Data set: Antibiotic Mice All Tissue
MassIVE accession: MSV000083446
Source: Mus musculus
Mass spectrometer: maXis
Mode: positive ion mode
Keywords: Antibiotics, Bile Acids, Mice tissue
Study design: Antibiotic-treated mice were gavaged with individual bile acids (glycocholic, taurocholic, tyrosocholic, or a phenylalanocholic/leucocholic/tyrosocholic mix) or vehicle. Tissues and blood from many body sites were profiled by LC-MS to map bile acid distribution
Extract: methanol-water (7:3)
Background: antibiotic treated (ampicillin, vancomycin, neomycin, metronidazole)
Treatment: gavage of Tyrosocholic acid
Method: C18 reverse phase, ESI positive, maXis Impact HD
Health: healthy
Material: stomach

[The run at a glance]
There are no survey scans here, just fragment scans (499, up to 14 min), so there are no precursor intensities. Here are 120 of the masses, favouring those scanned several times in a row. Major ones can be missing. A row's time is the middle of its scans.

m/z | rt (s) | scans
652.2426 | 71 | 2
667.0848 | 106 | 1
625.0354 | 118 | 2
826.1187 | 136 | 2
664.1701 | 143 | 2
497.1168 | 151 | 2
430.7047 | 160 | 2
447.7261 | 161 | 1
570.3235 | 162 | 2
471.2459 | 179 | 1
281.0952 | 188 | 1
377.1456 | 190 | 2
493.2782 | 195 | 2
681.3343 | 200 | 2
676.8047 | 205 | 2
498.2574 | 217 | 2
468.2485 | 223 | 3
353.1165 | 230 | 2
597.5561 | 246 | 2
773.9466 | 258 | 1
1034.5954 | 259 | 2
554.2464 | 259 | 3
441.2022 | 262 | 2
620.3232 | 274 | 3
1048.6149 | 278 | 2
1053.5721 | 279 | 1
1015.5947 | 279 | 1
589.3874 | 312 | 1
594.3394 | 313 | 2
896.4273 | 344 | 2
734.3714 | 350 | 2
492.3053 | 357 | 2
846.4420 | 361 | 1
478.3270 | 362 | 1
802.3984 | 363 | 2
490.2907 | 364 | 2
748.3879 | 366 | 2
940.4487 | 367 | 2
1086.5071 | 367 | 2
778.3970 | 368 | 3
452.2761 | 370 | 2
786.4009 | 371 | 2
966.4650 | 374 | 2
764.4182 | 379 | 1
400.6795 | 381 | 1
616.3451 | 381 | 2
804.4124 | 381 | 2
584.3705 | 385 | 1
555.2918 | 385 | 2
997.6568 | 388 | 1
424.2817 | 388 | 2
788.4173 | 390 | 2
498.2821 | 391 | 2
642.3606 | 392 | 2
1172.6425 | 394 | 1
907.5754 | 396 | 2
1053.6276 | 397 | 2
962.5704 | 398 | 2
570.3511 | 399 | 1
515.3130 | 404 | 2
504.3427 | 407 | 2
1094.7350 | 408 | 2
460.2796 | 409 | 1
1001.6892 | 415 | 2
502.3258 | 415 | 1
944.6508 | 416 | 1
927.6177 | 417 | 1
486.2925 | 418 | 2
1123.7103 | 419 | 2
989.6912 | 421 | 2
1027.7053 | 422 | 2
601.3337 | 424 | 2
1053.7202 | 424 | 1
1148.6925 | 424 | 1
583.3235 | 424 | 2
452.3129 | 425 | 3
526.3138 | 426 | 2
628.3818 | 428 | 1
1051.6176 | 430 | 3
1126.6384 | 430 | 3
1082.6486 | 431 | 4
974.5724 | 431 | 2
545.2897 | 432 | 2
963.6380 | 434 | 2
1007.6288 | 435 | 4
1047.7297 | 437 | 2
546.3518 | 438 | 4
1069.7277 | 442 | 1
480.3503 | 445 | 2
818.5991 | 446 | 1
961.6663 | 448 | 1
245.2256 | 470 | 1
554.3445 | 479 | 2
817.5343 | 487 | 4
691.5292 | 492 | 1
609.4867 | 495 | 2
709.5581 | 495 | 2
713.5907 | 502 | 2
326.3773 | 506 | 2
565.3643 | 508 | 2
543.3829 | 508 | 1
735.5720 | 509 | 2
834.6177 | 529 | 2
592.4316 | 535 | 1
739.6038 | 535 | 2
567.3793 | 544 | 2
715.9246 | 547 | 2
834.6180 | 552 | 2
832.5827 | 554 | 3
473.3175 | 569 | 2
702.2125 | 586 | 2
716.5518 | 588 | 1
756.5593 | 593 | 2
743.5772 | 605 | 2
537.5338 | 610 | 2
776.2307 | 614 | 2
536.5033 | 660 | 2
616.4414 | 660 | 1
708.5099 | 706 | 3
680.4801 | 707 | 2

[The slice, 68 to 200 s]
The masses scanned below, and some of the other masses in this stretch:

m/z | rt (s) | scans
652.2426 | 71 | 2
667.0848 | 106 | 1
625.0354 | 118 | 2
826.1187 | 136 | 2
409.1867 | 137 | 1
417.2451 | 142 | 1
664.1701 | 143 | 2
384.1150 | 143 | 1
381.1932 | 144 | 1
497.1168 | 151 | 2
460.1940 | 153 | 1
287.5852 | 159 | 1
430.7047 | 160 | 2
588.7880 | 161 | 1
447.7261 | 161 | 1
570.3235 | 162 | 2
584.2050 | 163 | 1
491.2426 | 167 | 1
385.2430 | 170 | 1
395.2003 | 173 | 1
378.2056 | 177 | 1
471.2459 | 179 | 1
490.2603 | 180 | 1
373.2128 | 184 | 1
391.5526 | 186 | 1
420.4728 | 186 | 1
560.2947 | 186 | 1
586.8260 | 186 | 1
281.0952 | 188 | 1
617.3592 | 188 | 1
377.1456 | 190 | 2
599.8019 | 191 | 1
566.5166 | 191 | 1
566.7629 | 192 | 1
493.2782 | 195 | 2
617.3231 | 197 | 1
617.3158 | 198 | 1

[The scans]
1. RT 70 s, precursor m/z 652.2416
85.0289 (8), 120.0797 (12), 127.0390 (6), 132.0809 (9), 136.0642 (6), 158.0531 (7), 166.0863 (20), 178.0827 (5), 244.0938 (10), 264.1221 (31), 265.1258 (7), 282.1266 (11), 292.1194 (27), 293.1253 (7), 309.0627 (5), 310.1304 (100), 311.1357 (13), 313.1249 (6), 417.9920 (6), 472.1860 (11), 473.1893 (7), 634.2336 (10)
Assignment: Ion C27H42NO17+, likely [M+H]+ of C27H41NO17; structure open.

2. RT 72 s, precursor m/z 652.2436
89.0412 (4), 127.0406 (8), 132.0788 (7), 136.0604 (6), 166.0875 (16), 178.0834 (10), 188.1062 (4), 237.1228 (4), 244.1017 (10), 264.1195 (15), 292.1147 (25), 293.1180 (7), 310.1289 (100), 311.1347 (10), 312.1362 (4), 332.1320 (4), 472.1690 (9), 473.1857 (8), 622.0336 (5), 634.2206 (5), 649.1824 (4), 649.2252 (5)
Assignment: Ion C27H42NO17+, likely [M+H]+ of C27H41NO17; structure open. Confidence 0.95.
Peak assignments:
m/z 136.0604 C4H10NO4+
m/z 244.1017 C7H18NO8+
m/z 310.1289 C15H20NO6+
m/z 473.1857 C18H33O14+

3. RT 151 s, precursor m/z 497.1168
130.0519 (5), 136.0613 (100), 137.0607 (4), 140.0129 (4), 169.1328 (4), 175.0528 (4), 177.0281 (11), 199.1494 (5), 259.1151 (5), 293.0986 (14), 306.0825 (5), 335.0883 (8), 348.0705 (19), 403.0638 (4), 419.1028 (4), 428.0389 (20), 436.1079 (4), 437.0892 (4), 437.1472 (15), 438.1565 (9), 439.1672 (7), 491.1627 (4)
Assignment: Ion C18H22N6O9P+, likely [M+H]+ of C18H21N6O9P; structure open. Confidence 0.76.
Structure candidates for C18H21N6O9P [M+H]+, most likely first:
2-Amino-3-hydroxy-4-methylbenzoyl-AMP, Cc1ccc(C(=O)OP(=O)(O)OCC2OC(n3cnc4c(N)ncnc43)C(O)C2O)c(N)c1O: 0.44
Cc1ncc(COP(=O)(O)OC2C(CO)OC(n3cnc4c(N)ncnc43)C2O)c(C=O)c1O: 0.07
other: 0.49
Peak assignments:
m/z 136.0613 C5H6N5+

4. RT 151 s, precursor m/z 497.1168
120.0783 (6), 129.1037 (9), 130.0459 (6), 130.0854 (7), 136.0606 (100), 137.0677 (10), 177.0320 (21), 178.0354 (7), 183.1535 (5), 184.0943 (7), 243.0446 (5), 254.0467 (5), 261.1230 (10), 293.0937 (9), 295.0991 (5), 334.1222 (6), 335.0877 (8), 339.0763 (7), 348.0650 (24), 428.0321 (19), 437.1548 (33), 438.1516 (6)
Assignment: Ion C18H22N6O9P+, likely [M+H]+ of C18H21N6O9P; structure open. A better scan would help confirm this. Confidence 0.71.
Structure candidates for C18H21N6O9P [M+H]+, most likely first:
2-Amino-3-hydroxy-4-methylbenzoyl-AMP, Cc1ccc(C(=O)OP(=O)(O)OCC2OC(n3cnc4c(N)ncnc43)C(O)C2O)c(N)c1O: 0.28
Cc1ncc(COP(=O)(O)OC2C(CO)OC(n3cnc4c(N)ncnc43)C2O)c(C=O)c1O: 0.04
other: 0.68
Peak assignments:
m/z 130.0854 C6H12NO2+

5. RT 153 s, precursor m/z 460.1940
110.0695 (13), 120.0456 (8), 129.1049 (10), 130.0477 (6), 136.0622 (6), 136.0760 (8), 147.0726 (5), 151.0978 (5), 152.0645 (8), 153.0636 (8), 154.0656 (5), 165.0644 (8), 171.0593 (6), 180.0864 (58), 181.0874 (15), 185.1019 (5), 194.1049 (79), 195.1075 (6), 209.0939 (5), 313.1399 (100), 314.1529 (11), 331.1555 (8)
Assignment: [M+H]+ of C20H25N7O6, probably 5-methyltetrahydrofolic acid, CN1c2c(nc(N)[nH]c2=O)NCC1CNc1ccc(C(=O)NC(CCC(=O)O)C(=O)O)cc1. Confidence 0.79.
Structure candidates for C20H25N7O6 [M+H]+, most likely first:
5-methyltetrahydrofolic acid, CN1c2c(nc(N)[nH]c2=O)NCC1CNc1ccc(C(=O)NC(CCC(=O)O)C(=O)O)cc1: 0.79
Nc1nc2c(c(=O)[nH]1)NC(CCNc1ccc(C(=O)NC(CCC(=O)O)C(=O)O)cc1)CN2: 0.09
NC1NC(=O)C2=C(NCC3CN(c4ccc(C(=O)NC(CCC(=O)O)C(=O)O)cc4)CN23)N1: 0.05
other: 0.07
Peak assignments:
m/z 136.0622 C5H6N5+
m/z 136.0760 C8H10NO+
m/z 151.0978 C7H11N4+
m/z 165.0644 C8H9N2O2+
m/z 185.1019 C7H13N4O2+
m/z 194.1049 C10H14N2O2+•

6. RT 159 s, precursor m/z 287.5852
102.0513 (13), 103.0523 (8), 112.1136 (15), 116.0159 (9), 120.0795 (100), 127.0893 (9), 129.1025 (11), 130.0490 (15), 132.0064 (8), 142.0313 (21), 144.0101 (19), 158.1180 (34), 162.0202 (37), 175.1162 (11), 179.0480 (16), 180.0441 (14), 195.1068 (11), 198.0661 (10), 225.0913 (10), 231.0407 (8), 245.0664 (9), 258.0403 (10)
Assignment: No annotation.

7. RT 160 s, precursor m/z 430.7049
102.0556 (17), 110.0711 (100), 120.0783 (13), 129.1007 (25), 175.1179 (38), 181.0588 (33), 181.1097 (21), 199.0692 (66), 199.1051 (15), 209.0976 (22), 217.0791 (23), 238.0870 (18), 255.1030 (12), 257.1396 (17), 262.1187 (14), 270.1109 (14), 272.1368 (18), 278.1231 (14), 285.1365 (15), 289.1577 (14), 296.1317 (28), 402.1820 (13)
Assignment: Unassigned.

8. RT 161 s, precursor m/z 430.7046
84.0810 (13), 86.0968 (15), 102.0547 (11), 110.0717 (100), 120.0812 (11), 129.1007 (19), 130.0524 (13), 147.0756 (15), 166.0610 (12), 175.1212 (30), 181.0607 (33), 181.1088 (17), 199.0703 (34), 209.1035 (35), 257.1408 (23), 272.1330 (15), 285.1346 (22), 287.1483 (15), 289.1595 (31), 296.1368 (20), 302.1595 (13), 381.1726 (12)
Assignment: Fragments with one fitting formula: 147.0756 C5H11N2O3+, 120.0812 C8H10N+, 102.0547 C4H8NO2+, 86.0968 C5H12N+, 84.0810 C5H10N+.

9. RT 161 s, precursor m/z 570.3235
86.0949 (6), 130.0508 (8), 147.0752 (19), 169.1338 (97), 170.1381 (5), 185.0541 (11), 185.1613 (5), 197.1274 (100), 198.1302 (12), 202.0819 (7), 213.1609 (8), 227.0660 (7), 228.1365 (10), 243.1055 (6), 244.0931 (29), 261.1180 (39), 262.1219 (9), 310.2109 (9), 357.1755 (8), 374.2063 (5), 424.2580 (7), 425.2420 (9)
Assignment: Ion C25H44N7O8+, likely [M+H]+ of C25H43N7O8; structure open. Confidence 0.95. Class: Polypeptides.
Peak assignments:
m/z 147.0752 C5H11N2O3+
m/z 169.1338 C9H17N2O+
m/z 185.0541 C7H9N2O4+
m/z 197.1274 C10H17N2O2+
m/z 261.1180 C9H17N4O5+
m/z 310.2109 C16H28N3O3+
m/z 357.1755 C15H25N4O6+
m/z 374.2063 C20H28N3O4+

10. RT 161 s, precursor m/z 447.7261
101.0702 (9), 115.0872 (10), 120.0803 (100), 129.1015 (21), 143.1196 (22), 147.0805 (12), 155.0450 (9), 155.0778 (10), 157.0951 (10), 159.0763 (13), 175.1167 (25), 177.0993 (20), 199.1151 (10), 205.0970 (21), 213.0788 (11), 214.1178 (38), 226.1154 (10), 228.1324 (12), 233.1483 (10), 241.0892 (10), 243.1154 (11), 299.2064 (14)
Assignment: Fragments with one fitting formula: 120.0803 C8H10N+, 101.0702 C4H9N2O+.

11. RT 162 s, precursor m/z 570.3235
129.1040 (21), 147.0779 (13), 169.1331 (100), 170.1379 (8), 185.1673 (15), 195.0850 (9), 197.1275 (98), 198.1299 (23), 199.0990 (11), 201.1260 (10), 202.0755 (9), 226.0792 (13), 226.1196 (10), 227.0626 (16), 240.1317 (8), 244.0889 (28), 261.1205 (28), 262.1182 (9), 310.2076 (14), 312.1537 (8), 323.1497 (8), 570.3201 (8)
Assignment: Ion formula probably C25H44N7O8+. A better scan would help confirm this. Confidence 0.68.
Peak assignments:
m/z 147.0779 C8H9N3+•
m/z 169.1331 C9H17N2O+
m/z 195.0850 C7H15O6+
m/z 197.1275 C10H17N2O2+
m/z 199.0990 C13H13NO+•
m/z 201.1260 C14H17O+
m/z 262.1182 C13H16N3O3+
m/z 310.2076 C11H28N5O5+
m/z 312.1537 C14H22N3O5+
m/z 570.3201 precursor

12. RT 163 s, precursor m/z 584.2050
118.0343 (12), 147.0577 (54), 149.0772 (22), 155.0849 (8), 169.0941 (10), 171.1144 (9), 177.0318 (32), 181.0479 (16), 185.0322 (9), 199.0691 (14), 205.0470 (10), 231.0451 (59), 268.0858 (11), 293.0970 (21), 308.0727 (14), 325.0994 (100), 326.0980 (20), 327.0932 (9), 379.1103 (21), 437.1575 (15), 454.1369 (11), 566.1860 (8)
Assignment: Ion formula probably C21H38N5O10S2+. Confidence 0.52.
Peak assignments:
m/z 147.0577 C5H11N2OS+
m/z 155.0849 C12H11+
m/z 177.0318 C5H9N2O3S+
m/z 199.0691 C6H9N5O3+•
m/z 437.1575 C17H29N2O9S+
m/z 454.1369 C18H24N5O7S+

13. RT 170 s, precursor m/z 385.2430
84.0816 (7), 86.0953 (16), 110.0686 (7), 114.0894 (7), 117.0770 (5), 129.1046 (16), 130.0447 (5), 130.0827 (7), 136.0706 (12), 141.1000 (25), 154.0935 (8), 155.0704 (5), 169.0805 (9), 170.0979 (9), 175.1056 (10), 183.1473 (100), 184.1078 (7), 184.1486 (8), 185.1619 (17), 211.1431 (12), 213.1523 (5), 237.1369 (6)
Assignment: Fragments with one fitting formula: 155.0704 C8H11O3+, 86.0953 C5H12N+.

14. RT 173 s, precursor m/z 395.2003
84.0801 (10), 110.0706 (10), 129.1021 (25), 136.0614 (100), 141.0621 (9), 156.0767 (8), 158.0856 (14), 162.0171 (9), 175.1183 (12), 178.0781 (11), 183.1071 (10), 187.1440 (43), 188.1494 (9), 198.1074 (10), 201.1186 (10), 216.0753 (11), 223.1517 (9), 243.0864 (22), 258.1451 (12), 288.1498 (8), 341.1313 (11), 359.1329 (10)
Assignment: Fragments with one fitting formula: 129.1021 C6H13N2O+, 110.0706 C5H8N3+, 84.0801 C5H10N+.

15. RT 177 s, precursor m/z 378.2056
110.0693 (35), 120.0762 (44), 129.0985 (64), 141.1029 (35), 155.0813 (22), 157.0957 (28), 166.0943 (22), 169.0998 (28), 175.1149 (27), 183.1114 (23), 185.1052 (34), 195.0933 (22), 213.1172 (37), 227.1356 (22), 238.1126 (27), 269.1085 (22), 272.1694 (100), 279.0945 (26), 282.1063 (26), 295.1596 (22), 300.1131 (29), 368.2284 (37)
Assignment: Ion formula probably C24H28NO3+. Much of the strong signal is not assigned to this ion.

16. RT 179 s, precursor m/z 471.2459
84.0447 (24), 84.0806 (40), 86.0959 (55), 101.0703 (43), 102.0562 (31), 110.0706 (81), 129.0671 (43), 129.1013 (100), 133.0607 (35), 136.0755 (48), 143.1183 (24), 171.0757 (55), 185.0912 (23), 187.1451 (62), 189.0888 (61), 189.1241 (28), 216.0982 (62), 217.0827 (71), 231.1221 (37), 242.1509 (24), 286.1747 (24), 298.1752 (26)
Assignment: Fragments with one fitting formula: 171.0757 C7H11N2O3+, 143.1183 C7H15N2O+, 136.0755 C8H10NO+, 110.0706 C5H8N3+, 101.0703 C4H9N2O+, 86.0959 C5H12N+, 84.0806 C5H10N+, 84.0447 C4H6NO+.

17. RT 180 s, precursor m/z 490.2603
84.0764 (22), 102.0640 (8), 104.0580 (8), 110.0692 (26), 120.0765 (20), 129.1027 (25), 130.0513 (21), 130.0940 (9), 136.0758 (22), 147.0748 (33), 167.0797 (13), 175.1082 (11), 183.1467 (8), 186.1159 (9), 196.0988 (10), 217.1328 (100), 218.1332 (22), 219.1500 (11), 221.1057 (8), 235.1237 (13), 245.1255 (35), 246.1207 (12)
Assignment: Fragments with one fitting formula: 136.0758 C8H10NO+, 129.1027 C6H13N2O+.

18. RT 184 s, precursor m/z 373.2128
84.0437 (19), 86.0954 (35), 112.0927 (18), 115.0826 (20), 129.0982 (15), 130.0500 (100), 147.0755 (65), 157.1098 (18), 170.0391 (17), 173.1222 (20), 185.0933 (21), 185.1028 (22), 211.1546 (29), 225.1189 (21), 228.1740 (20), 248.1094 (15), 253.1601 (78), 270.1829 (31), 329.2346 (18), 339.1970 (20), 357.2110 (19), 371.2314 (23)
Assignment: Fragments with one fitting formula: 147.0755 C5H11N2O3+, 130.0500 C5H8NO3+, 86.0954 C5H12N+, 84.0437 C4H6NO+.

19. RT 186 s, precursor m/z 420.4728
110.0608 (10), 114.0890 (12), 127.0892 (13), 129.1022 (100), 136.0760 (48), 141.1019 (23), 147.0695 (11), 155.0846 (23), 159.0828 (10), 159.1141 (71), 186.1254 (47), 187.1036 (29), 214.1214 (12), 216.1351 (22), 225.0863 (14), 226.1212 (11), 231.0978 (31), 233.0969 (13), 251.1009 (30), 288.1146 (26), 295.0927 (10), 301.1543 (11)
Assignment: Fragments with one fitting formula: 155.0846 C12H11+, 141.1019 C7H13N2O+, 136.0760 C8H10NO+, 129.1022 C6H13N2O+.

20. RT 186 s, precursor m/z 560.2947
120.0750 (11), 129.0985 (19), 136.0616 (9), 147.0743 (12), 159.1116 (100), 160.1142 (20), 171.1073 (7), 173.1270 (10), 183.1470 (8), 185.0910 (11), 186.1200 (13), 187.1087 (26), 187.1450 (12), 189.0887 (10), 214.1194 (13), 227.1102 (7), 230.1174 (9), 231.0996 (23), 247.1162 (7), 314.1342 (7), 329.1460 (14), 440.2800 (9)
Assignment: Unknown.

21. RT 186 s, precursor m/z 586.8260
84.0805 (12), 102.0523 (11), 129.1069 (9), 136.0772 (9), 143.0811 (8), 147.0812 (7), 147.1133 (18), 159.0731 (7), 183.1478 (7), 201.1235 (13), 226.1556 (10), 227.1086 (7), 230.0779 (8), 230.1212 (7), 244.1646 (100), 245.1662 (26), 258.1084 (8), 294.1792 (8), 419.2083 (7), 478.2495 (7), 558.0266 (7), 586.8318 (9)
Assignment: Fragments with one fitting formula: 143.0811 C6H11N2O2+, 84.0805 C5H10N+.

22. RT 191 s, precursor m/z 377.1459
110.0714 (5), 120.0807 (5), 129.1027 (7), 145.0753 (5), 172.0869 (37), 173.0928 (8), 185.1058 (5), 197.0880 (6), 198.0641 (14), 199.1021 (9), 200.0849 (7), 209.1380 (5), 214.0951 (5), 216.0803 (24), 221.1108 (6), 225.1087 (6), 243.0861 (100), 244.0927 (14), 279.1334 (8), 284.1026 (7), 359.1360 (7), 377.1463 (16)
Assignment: [M+H]+ of C17H20N4O6, probably Riboflavin, Cc1cc2nc3c(=O)[nH]c(=O)nc-3n(CC(O)C(O)C(O)CO)c2cc1C. Confidence 0.88. Class: Pteridines and derivatives.
Structure candidates for C17H20N4O6 [M+H]+, most likely first:
Riboflavin, Cc1cc2nc3c(=O)[nH]c(=O)nc-3n(CC(O)C(O)C(O)CO)c2cc1C: 0.88
other: 0.12
Peak assignments:
m/z 110.0714 C5H8N3+
m/z 120.0807 C8H10N+
m/z 129.1027 C6H13N2O+
m/z 145.0753 C9H9N2+
m/z 172.0869 C10H10N3+
m/z 185.1058 C12H13N2+
m/z 197.0880 C4H13N4O5+
m/z 209.1380 C10H17N4O+
m/z 216.0803 C16H10N+
m/z 244.0927 C9H14N3O5+
m/z 279.1334 C14H19N2O4+
m/z 284.1026 C15H14N3O3+
m/z 377.1463 precursor

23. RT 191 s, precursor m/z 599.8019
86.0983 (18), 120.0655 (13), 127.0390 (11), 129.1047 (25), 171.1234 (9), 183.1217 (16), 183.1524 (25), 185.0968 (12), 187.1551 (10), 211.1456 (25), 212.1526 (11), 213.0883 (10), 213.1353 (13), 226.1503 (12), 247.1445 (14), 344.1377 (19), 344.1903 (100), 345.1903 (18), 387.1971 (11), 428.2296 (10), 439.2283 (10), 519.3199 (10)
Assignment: Fragments with one fitting formula: 127.0390 C6H7O3+, 120.0655 C4H10NO3+.

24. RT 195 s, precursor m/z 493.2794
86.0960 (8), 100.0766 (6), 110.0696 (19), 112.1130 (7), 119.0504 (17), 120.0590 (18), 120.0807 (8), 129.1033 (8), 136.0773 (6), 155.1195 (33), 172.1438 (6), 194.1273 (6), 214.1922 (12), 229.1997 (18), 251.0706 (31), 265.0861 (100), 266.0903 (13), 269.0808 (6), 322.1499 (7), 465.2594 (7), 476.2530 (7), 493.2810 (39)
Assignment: [M+H]+ of C28H36N4O4; a weak lead is O=C1C2c3cc(ccc3OC2c2ccc(O)cc2)C2CC(O)=NCCCN1CCCCNCCCN2 or something close to it. A better scan would help confirm this. Confidence 0.51.
Structure candidates for C28H36N4O4 [M+H]+, most likely first:
O=C1C2c3cc(ccc3OC2c2ccc(O)cc2)C2CC(O)=NCCCN1CCCCNCCCN2: 0.28
O=C1CC2NCCCNCCCCN(CCCN1)C(=O)C=Cc1ccc(O)c(c1)Oc1ccc2cc1: 0.10
O=C1CC2NCCCNCCCCN(CCCN1)C(=O)C1c3c(cccc32)OC1c1ccc(O)cc1: 0.09
O=C1CC2NCCCCNCCCN(CCCN1)C(=O)C1c3cc2ccc3OC1c1ccc(O)cc1: 0.05
other: 0.48
Peak assignments:
m/z 86.0960 C5H12N+
m/z 120.0807 C8H10N+
m/z 172.1438 C8H18N3O+
m/z 194.1273 C10H16N3O+
m/z 251.0706 C16H11O3+
m/z 265.0861 C17H13O3+
m/z 476.2530 C28H34N3O4+
m/z 493.2810 precursor

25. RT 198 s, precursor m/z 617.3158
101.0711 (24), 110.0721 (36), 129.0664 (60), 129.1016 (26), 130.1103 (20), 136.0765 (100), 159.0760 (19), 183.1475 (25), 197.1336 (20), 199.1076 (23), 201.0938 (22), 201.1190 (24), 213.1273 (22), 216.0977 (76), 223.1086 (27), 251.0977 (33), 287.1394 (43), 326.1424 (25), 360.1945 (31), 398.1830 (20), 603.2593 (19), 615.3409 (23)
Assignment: Fragments with one fitting formula: 159.0760 C6H11N2O3+, 101.0711 C4H9N2O+.

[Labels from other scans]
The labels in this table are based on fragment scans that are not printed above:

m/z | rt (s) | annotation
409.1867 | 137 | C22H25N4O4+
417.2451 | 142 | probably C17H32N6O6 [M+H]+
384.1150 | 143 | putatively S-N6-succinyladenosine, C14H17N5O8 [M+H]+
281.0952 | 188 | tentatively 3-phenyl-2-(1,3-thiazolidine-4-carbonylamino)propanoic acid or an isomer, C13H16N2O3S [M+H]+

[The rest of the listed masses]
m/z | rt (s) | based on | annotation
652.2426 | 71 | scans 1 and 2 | probably C27H41NO17 [M+H]+
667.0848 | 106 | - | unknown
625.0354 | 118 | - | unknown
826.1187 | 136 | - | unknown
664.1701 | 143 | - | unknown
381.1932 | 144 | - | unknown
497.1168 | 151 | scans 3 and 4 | probably C18H21N6O9P [M+H]+
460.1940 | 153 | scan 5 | likely 5-methyltetrahydrofolic acid, C20H25N7O6 [M+H]+
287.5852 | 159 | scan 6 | unknown
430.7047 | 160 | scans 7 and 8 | unknown
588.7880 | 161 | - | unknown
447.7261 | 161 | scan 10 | unknown
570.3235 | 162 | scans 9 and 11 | probably C25H43N7O8 [M+H]+
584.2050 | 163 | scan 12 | tentatively C21H38N5O10S2+
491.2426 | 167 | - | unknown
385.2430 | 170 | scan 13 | unknown
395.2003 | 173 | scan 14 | unknown
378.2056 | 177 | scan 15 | tentatively C24H28NO3+ (the spectrum may be mixed)
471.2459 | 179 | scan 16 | unknown
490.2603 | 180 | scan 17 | unknown
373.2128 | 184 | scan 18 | unknown
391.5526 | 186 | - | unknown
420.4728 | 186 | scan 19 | unknown
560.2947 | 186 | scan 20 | unknown
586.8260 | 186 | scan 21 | unknown
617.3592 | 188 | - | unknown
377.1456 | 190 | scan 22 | likely Riboflavin, C17H20N4O6 [M+H]+
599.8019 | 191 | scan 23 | unknown
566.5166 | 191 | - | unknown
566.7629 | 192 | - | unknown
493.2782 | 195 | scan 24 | tentatively O=C1C2c3cc(ccc3OC2c2ccc(O)cc2)C2CC(O)=NCCCN1CCCCNCCCN2 or an isomer, C28H36N4O4 [M+H]+
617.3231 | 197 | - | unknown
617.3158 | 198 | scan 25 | unknown